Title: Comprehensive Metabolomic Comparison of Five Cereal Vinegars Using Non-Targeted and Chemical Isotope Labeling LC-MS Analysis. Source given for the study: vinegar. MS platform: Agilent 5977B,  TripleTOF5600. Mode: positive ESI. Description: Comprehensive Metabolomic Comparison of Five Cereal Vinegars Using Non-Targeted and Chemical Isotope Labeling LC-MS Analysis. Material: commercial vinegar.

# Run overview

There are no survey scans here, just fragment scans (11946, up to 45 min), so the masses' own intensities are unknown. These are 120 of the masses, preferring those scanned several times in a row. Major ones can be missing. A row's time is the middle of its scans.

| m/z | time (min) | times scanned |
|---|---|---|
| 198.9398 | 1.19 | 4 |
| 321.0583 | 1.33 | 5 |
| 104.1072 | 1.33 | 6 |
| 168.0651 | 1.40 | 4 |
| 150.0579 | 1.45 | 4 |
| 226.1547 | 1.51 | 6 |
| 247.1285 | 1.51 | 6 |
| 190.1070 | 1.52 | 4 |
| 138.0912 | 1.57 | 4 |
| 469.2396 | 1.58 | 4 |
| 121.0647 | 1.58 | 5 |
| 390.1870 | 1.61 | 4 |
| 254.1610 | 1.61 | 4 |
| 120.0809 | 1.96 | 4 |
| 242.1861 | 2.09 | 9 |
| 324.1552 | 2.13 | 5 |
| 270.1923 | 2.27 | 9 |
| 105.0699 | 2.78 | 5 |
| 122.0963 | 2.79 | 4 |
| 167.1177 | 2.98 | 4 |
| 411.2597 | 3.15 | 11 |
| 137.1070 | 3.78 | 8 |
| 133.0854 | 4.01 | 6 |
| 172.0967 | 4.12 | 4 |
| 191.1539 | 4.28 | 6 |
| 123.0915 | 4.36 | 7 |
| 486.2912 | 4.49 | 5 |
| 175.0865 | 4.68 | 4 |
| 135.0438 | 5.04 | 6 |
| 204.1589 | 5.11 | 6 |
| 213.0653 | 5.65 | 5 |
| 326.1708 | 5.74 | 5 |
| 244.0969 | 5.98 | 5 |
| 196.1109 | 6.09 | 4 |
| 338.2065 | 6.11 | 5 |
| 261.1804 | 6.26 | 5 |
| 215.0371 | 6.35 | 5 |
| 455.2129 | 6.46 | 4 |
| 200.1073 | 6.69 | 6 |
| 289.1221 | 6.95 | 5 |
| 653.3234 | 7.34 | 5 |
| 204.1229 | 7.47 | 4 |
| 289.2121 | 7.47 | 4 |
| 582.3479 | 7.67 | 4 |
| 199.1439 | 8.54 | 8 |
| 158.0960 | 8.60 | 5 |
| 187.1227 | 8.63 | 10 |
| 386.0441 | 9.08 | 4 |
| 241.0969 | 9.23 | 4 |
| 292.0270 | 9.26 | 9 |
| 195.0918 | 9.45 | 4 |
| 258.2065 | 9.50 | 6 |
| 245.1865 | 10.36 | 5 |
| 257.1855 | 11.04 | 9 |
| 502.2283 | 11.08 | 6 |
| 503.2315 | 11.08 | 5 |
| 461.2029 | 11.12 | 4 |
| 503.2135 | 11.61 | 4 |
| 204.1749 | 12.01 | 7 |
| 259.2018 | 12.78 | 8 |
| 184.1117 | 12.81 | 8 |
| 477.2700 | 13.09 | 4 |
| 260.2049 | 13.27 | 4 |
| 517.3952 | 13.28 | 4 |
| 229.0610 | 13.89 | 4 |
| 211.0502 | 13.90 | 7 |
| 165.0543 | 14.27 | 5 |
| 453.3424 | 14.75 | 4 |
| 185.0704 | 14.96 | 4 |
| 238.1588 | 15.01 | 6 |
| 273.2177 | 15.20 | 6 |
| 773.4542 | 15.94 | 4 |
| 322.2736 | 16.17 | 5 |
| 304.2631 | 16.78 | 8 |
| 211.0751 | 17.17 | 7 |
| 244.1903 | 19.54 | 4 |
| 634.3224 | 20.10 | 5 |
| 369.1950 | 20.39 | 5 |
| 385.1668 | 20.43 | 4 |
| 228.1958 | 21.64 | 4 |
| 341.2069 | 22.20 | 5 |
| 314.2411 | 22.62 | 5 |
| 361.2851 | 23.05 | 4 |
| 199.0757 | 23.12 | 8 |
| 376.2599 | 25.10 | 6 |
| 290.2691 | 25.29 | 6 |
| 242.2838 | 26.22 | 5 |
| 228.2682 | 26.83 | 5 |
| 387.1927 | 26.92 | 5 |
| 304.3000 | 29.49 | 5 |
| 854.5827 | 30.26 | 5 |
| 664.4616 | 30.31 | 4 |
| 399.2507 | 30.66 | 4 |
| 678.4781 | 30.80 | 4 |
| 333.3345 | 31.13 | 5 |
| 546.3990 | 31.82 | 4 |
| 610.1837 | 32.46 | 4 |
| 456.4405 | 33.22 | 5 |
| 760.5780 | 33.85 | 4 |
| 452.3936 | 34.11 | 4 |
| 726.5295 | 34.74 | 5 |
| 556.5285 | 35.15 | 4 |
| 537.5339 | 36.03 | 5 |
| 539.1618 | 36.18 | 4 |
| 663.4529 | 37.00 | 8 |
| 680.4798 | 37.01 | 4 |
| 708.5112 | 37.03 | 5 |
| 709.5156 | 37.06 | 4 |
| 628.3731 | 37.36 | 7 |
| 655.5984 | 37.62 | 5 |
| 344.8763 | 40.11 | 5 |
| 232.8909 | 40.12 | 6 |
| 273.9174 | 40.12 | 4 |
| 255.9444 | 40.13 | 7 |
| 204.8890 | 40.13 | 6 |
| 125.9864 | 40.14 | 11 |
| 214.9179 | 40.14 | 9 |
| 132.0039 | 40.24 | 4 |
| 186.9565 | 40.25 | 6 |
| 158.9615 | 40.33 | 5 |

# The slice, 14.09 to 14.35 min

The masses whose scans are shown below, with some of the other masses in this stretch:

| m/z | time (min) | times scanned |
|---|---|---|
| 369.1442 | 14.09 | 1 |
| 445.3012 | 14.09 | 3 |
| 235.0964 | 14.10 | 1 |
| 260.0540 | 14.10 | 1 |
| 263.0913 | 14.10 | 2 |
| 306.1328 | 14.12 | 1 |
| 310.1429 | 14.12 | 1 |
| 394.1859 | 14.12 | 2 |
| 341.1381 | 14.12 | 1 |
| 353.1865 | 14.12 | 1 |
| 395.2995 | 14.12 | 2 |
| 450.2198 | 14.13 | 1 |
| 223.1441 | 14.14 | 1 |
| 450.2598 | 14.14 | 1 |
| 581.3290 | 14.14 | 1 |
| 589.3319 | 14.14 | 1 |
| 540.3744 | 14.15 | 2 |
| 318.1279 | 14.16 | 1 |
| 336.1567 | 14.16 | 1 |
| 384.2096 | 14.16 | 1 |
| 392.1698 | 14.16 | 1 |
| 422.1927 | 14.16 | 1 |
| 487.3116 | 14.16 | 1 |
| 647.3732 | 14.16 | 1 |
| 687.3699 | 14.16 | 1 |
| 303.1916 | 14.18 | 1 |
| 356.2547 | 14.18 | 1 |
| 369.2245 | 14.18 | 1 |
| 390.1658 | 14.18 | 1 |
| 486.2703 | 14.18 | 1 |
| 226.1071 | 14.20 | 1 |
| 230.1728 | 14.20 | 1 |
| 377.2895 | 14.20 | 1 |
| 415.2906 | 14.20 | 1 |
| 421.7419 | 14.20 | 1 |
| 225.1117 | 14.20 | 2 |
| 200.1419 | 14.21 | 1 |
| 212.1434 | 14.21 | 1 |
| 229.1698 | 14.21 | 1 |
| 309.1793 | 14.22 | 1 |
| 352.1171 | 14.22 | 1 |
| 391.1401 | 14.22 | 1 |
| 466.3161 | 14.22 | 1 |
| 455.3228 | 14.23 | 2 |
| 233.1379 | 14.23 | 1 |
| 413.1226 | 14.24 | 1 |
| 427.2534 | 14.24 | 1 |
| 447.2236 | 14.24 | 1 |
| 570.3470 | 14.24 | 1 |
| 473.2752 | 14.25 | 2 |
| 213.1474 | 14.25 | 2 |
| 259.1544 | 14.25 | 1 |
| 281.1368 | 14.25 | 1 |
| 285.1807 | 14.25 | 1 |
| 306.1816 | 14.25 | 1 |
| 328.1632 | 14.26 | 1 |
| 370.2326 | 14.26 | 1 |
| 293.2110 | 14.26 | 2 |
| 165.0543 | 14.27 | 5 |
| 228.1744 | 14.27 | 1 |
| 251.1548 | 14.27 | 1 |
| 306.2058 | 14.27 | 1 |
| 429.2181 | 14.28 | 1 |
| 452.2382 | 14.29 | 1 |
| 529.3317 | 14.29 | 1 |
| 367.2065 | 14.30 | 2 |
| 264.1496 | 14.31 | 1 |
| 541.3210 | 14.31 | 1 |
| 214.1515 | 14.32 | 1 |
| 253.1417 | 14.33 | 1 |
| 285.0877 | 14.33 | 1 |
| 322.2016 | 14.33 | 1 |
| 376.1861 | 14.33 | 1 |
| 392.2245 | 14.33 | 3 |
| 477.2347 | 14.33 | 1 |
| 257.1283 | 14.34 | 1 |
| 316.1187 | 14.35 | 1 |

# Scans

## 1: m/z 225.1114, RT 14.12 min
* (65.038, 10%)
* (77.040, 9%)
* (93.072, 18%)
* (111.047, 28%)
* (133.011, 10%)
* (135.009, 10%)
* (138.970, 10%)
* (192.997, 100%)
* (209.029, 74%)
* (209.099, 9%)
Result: Low-mass fragments fit 77.040 C6H5+.

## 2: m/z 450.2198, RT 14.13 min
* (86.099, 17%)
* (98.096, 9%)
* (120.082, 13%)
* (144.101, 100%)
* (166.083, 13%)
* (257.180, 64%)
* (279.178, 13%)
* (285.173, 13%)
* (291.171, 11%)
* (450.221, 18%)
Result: Low-mass fragments fit 120.082 C8H10N+, 98.096 C6H12N+.

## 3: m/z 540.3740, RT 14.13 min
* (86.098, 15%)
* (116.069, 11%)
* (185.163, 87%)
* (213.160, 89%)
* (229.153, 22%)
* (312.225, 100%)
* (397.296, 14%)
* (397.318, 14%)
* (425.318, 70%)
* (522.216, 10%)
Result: C27H50N5O6+; most likely C27H49N5O6 as [M+H]+. No structure assigned. Estimated probability 0.98.
Peak assignments: 425.318 C25H39N5O+•; 397.318 C21H41N4O3+; 312.225 C11H30N5O5+; 213.160 C11H21N2O2+

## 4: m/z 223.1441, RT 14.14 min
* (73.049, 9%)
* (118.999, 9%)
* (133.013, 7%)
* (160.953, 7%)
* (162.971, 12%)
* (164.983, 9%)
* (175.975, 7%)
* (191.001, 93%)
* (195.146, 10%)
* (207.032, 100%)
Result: Ion formula probably C12H19N2O2+. This spectrum alone may not be enough to confirm it. Much of the strong signal is not assigned to this ion.

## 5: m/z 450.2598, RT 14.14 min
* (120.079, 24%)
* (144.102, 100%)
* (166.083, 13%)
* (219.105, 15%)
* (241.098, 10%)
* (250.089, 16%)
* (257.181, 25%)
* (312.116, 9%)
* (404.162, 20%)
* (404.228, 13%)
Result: Unknown.

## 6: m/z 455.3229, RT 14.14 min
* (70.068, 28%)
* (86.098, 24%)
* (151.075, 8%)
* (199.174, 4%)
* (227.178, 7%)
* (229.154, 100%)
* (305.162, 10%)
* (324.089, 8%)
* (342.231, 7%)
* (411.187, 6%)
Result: C23H43N4O5+; most likely C23H42N4O5 as [M+H]+. No structure assigned. This scan alone may not settle the call. Estimated probability 0.89.
Peak assignments: 229.154 C11H21N2O3+; 227.178 C12H23N2O2+; 151.075 C9H11O2+

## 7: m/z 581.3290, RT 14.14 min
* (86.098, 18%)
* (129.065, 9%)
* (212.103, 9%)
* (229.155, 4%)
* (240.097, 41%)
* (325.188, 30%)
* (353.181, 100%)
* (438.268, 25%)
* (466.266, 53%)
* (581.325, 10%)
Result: C27H45N6O8+; most likely C27H44N6O8 as [M+H]+. No structure assigned. Estimated probability 0.99.
Peak assignments: 581.325 precursor; 466.266 C22H36N5O6+; 240.097 C10H14N3O4+; 229.155 C11H21N2O3+; 212.103 C9H14N3O3+; 86.098 C5H12N+

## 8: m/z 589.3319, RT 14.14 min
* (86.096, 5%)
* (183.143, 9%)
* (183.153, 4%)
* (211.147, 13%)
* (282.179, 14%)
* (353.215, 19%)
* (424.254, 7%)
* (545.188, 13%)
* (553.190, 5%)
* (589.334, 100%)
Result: Low-mass fragments fit 86.096 C5H12N+. Often a marker: 86.096 (leucine or isoleucine immonium); isomers are possible.

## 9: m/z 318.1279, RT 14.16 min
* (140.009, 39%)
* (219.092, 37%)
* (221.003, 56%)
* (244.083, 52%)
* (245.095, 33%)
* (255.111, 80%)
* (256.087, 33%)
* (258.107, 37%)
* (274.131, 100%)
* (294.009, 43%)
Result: Losses from the precursor: C2H4O2 to 258.107.

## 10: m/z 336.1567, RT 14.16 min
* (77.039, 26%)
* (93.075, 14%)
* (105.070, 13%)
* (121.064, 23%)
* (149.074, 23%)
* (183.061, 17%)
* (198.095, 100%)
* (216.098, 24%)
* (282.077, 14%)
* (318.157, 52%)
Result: Low-mass fragments fit 105.070 C8H9+, 77.039 C6H5+.

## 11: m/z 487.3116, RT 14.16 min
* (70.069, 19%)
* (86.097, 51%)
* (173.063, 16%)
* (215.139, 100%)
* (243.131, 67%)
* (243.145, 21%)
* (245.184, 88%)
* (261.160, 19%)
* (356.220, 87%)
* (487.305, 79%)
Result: Low-mass fragments fit 86.097 C5H12N+. Often a marker: 86.097 (leucine or isoleucine immonium); isomers are possible.

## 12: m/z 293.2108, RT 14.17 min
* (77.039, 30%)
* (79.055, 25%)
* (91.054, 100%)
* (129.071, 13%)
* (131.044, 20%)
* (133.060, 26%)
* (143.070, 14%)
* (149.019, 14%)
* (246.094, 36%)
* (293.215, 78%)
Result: Low-mass fragments fit 79.055 C6H7+, 77.039 C6H5+.

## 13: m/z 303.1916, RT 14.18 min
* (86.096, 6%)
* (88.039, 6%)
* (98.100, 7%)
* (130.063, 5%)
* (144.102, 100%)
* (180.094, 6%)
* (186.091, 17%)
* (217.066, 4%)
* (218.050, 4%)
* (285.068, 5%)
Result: Ion formula probably C14H27N2O5+. This spectrum alone may not be enough to confirm it. Estimated probability 0.53.
Peak assignments: 186.091 C12H12NO+; 144.102 C7H14NO2+; 88.039 C3H6NO2+; 86.096 C5H12N+

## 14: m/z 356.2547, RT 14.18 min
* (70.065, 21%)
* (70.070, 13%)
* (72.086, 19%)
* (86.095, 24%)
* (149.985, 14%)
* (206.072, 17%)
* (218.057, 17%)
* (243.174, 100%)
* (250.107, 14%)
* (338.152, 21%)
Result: C18H34N3O4+; most likely C18H33N3O4 as [M+H]+. No structure assigned. This scan alone may not settle the call. Estimated probability 0.87.
Peak assignments: 243.174 C17H23O+; 86.095 C5H12N+; 70.065 C4H8N+

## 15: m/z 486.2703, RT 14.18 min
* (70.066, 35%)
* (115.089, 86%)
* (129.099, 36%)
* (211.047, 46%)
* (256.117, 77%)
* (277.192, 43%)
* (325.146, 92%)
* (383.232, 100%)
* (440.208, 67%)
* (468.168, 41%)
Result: Low-mass fragments fit 70.066 C4H8N+. Often a marker: 70.066 (proline immonium); isomers are possible.

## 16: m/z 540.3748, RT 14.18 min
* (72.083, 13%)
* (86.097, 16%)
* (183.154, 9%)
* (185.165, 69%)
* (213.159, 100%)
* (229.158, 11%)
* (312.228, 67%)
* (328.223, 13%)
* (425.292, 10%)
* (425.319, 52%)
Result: C27H50N5O6+; most likely C27H49N5O6 as [M+H]+. No structure assigned. Estimated probability 0.98.
Peak assignments: 328.223 C16H30N3O4+; 312.228 C16H30N3O3+; 229.158 C16H21O+; 185.165 C10H21N2O+; 86.097 C5H12N+

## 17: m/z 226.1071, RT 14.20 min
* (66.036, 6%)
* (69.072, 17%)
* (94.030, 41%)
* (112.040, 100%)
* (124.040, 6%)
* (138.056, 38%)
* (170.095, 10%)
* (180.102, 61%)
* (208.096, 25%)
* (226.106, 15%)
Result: C11H16NO4+; most likely C11H15NO4 as [M+H]+. No structure assigned. Estimated probability 0.99. Likely class: Carboxylic acids and derivatives.
Peak assignments: 226.106 precursor; 208.096 C11H14NO3+ (loss of H2O); 180.102 C10H14NO2+ (loss of CH2O2); 138.056 C7H8NO2+ (loss of C4H8O2); 124.040 C6H6NO2+; 112.040 C5H6NO2+; 94.030 C5H4NO+

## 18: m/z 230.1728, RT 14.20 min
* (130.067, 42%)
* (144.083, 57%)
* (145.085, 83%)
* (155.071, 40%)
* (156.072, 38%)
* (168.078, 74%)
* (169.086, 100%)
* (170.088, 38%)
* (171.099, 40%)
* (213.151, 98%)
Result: Composition C15H21N2+; not identified further. The selected precursor is its M+1 isotope peak.

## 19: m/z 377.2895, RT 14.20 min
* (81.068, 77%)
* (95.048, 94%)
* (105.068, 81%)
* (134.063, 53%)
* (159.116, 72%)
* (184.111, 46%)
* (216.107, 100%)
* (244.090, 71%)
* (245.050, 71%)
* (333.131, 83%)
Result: No annotation.

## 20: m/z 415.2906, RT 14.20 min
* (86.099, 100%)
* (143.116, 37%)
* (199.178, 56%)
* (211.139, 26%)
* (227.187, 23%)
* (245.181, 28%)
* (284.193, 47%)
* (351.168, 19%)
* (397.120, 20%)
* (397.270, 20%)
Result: Ion formula probably C20H39N4O5+.

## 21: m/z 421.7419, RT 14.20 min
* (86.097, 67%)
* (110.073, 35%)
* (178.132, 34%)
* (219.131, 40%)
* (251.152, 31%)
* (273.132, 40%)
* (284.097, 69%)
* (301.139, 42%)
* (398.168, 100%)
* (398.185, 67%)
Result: Low-mass fragments fit 86.097 C5H12N+. Often a marker: 86.097 (leucine or isoleucine immonium); isomers are possible.

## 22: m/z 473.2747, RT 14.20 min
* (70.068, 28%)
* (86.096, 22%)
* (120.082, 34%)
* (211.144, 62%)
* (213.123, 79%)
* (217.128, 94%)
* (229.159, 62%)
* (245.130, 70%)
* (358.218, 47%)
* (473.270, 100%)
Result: Low-mass fragments fit 120.082 C8H10N+, 86.096 C5H12N+. Often a marker: 120.082 (phenylalanine immonium), 86.096 (leucine or isoleucine immonium); isomers are possible.

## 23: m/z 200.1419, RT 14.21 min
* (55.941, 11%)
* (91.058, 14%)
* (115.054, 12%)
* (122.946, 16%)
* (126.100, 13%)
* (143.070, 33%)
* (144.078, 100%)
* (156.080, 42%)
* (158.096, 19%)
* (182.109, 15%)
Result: Composition C14H18N+; not identified further. This scan alone may not settle the call. Much of the strong signal is not assigned to this ion.

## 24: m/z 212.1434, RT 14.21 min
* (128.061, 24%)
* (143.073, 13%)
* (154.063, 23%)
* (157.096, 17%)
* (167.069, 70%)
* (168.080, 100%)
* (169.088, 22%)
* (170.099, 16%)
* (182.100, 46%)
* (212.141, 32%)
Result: Composition C15H18N+; not identified further. This ion alone may not settle the call.

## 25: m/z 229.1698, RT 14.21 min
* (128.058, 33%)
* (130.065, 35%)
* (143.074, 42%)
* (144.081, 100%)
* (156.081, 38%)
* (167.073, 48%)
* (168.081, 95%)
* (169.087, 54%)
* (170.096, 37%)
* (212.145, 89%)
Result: Composition C15H21N2+; not identified further. This ion alone may not settle the call.

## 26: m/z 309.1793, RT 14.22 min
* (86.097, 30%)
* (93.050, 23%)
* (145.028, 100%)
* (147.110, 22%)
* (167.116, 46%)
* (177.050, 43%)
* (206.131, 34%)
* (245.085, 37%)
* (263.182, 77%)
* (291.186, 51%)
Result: Low-mass fragments fit 86.097 C5H12N+. Often a marker: 86.097 (leucine or isoleucine immonium); isomers are possible.

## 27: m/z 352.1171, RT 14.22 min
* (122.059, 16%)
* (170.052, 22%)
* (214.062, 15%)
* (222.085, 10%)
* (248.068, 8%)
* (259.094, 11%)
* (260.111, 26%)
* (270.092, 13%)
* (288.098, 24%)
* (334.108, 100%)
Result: Ion formula probably C20H18NO5+. Estimated probability 0.57.
Peak assignments: 334.108 C20H16NO4+ (loss of H2O); 288.098 C16H16O5+•; 270.092 C19H12NO+; 214.062 C13H10O3+•

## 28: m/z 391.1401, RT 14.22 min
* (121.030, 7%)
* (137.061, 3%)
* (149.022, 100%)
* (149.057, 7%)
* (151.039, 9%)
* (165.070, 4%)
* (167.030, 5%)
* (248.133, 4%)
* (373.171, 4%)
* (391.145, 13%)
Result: Composition C20H23O8+; not identified further. This scan alone may not settle the call.

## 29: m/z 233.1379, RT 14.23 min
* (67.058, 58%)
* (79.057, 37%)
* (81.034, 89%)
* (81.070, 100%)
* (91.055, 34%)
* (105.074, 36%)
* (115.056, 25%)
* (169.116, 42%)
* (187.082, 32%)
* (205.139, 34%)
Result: Low-mass fragments fit 91.055 C7H7+, 81.070 C6H9+. Often a marker: 91.055 (benzyl or tropylium); isomers are possible.

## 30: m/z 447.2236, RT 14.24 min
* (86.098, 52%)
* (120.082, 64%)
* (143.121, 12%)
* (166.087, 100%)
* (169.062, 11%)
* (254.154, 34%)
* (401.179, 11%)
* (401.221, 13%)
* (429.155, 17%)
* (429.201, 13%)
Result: C22H31N4O6+; most likely C22H30N4O6 as [M+H]+. No structure assigned. Estimated probability 0.79.
Peak assignments: 401.221 C21H29N4O4+ (loss of CH2O2); 254.154 C17H20NO+; 169.062 C7H9N2O3+; 166.087 C9H12NO2+; 120.082 C8H10N+

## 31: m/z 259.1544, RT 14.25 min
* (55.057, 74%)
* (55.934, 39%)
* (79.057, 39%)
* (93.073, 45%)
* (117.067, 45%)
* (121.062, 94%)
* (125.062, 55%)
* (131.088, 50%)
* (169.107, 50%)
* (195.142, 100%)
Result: Ion formula probably C13H23O5+. This scan alone may not settle the call. Much of the strong signal is not assigned to this ion.

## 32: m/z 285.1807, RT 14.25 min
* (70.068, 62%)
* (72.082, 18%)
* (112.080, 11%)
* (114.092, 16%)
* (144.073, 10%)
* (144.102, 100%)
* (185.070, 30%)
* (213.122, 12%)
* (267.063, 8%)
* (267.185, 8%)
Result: Low-mass fragments fit 114.092 C6H12NO+, 72.082 C4H10N+.

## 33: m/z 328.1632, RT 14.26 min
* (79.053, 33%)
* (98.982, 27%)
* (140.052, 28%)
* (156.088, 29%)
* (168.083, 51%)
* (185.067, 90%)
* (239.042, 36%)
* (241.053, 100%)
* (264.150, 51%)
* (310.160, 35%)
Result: No confident match or formula.

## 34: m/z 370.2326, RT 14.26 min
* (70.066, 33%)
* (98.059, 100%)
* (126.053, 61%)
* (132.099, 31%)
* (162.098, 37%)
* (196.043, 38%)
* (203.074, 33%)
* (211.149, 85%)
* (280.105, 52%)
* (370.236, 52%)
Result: Low-mass fragments fit 70.066 C4H8N+. Often a marker: 70.066 (proline immonium); isomers are possible.

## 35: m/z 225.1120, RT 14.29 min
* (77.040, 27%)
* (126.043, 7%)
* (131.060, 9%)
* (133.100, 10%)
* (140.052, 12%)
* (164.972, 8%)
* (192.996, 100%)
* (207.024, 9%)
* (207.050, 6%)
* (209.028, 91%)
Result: Low-mass fragments fit 77.040 C6H5+.

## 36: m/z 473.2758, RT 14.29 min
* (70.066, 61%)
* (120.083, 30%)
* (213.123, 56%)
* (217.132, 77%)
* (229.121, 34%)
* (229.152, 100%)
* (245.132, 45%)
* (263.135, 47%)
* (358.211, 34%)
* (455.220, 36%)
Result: Ion formula probably C25H37N4O5+. Estimated probability 0.57.
Peak assignments: 358.211 C20H28N3O3+; 263.135 C9H19N4O5+; 245.132 C19H17+; 229.121 C13H15N3O+•; 213.123 C10H17N2O3+; 70.066 C4H8N+

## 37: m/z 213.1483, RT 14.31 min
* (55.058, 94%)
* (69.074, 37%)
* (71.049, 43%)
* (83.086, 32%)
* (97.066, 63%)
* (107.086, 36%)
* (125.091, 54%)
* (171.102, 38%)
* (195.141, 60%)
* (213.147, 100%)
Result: Losses from the precursor: C3H6 to 171.102. Low-mass fragments fit 107.086 C8H11+, 97.066 C6H9O+, 83.086 C6H11+.

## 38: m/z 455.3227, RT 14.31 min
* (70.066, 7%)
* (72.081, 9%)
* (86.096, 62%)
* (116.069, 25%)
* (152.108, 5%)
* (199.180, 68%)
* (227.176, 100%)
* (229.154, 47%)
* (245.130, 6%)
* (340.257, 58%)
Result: C23H43N4O5+; most likely C23H42N4O5 as [M+H]+. No structure assigned. Estimated probability 0.98.
Peak assignments: 245.130 C14H17N2O2+; 229.154 C11H21N2O3+; 227.176 C12H23N2O2+; 199.180 C11H23N2O+; 152.108 C9H14NO+; 86.096 C5H12N+; 72.081 C4H10N+; 70.066 C4H8N+

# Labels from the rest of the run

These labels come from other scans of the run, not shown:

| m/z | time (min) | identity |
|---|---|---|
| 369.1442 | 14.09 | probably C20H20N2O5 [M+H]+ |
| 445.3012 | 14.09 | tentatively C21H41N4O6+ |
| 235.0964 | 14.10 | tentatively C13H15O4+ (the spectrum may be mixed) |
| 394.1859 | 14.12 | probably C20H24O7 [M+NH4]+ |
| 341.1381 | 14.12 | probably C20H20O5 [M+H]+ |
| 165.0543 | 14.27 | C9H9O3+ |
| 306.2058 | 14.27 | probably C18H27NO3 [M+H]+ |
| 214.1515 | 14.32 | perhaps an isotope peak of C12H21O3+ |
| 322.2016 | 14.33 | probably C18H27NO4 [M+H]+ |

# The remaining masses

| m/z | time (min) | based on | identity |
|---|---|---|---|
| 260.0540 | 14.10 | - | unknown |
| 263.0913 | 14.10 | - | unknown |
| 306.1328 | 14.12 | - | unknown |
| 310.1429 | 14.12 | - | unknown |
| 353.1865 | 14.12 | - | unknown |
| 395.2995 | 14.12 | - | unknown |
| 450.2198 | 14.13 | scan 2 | unknown |
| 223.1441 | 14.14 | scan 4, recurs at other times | tentatively C12H19N2O2+ (the spectrum may be mixed) (perhaps background, or a peak's tail) |
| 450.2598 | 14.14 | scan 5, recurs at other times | unknown (perhaps background, or a peak's tail) |
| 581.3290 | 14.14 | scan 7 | probably C27H44N6O8 [M+H]+ |
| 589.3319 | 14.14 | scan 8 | unknown |
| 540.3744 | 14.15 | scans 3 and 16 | probably C27H49N5O6 [M+H]+ |
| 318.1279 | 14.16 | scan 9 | unknown |
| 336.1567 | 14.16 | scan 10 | unknown |
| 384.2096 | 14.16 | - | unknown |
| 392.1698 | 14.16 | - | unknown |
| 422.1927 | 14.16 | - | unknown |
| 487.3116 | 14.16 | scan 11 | unknown |
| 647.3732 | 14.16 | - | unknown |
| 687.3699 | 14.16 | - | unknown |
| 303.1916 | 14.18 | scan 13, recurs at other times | tentatively C14H27N2O5+ (perhaps background, or a peak's tail) |
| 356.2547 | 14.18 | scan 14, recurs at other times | probably C18H33N3O4 [M+H]+ (perhaps background, or a peak's tail) |
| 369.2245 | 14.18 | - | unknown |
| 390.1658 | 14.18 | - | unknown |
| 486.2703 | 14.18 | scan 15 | unknown |
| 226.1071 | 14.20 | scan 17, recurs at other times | probably C11H15NO4 [M+H]+ (perhaps background, or a peak's tail) |
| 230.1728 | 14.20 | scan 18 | perhaps an isotope peak of C15H21N2+ |
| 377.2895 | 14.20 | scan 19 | unknown |
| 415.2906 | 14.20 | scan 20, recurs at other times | tentatively C20H39N4O5+ (perhaps background, or a peak's tail) |
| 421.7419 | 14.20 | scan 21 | unknown |
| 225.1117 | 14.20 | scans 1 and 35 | unknown |
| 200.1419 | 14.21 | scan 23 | probably C14H18N+ (the spectrum may be mixed) |
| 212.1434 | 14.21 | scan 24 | probably C15H18N+ |
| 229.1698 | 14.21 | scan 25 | probably C15H21N2+ |
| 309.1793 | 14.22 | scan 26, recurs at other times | unknown (perhaps background, or a peak's tail) |
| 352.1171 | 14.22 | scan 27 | tentatively C20H18NO5+ |
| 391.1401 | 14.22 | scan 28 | probably C20H23O8+ |
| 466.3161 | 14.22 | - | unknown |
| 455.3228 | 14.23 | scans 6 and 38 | probably C23H42N4O5 [M+H]+ |
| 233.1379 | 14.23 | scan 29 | unknown |
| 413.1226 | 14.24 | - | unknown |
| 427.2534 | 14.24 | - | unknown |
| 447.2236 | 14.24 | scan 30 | probably C22H30N4O6 [M+H]+ |
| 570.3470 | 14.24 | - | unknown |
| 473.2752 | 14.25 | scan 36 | tentatively C25H37N4O5+ |
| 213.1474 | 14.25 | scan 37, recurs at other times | unknown (perhaps background, or a peak's tail) |
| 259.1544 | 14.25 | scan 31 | tentatively C13H23O5+ (the spectrum may be mixed) |
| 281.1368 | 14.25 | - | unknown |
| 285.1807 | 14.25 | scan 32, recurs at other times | unknown (perhaps background, or a peak's tail) |
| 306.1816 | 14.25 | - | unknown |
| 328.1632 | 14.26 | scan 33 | unknown |
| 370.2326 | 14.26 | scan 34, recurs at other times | unknown (perhaps background, or a peak's tail) |
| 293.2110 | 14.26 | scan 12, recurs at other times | unknown (perhaps background, or a peak's tail) |
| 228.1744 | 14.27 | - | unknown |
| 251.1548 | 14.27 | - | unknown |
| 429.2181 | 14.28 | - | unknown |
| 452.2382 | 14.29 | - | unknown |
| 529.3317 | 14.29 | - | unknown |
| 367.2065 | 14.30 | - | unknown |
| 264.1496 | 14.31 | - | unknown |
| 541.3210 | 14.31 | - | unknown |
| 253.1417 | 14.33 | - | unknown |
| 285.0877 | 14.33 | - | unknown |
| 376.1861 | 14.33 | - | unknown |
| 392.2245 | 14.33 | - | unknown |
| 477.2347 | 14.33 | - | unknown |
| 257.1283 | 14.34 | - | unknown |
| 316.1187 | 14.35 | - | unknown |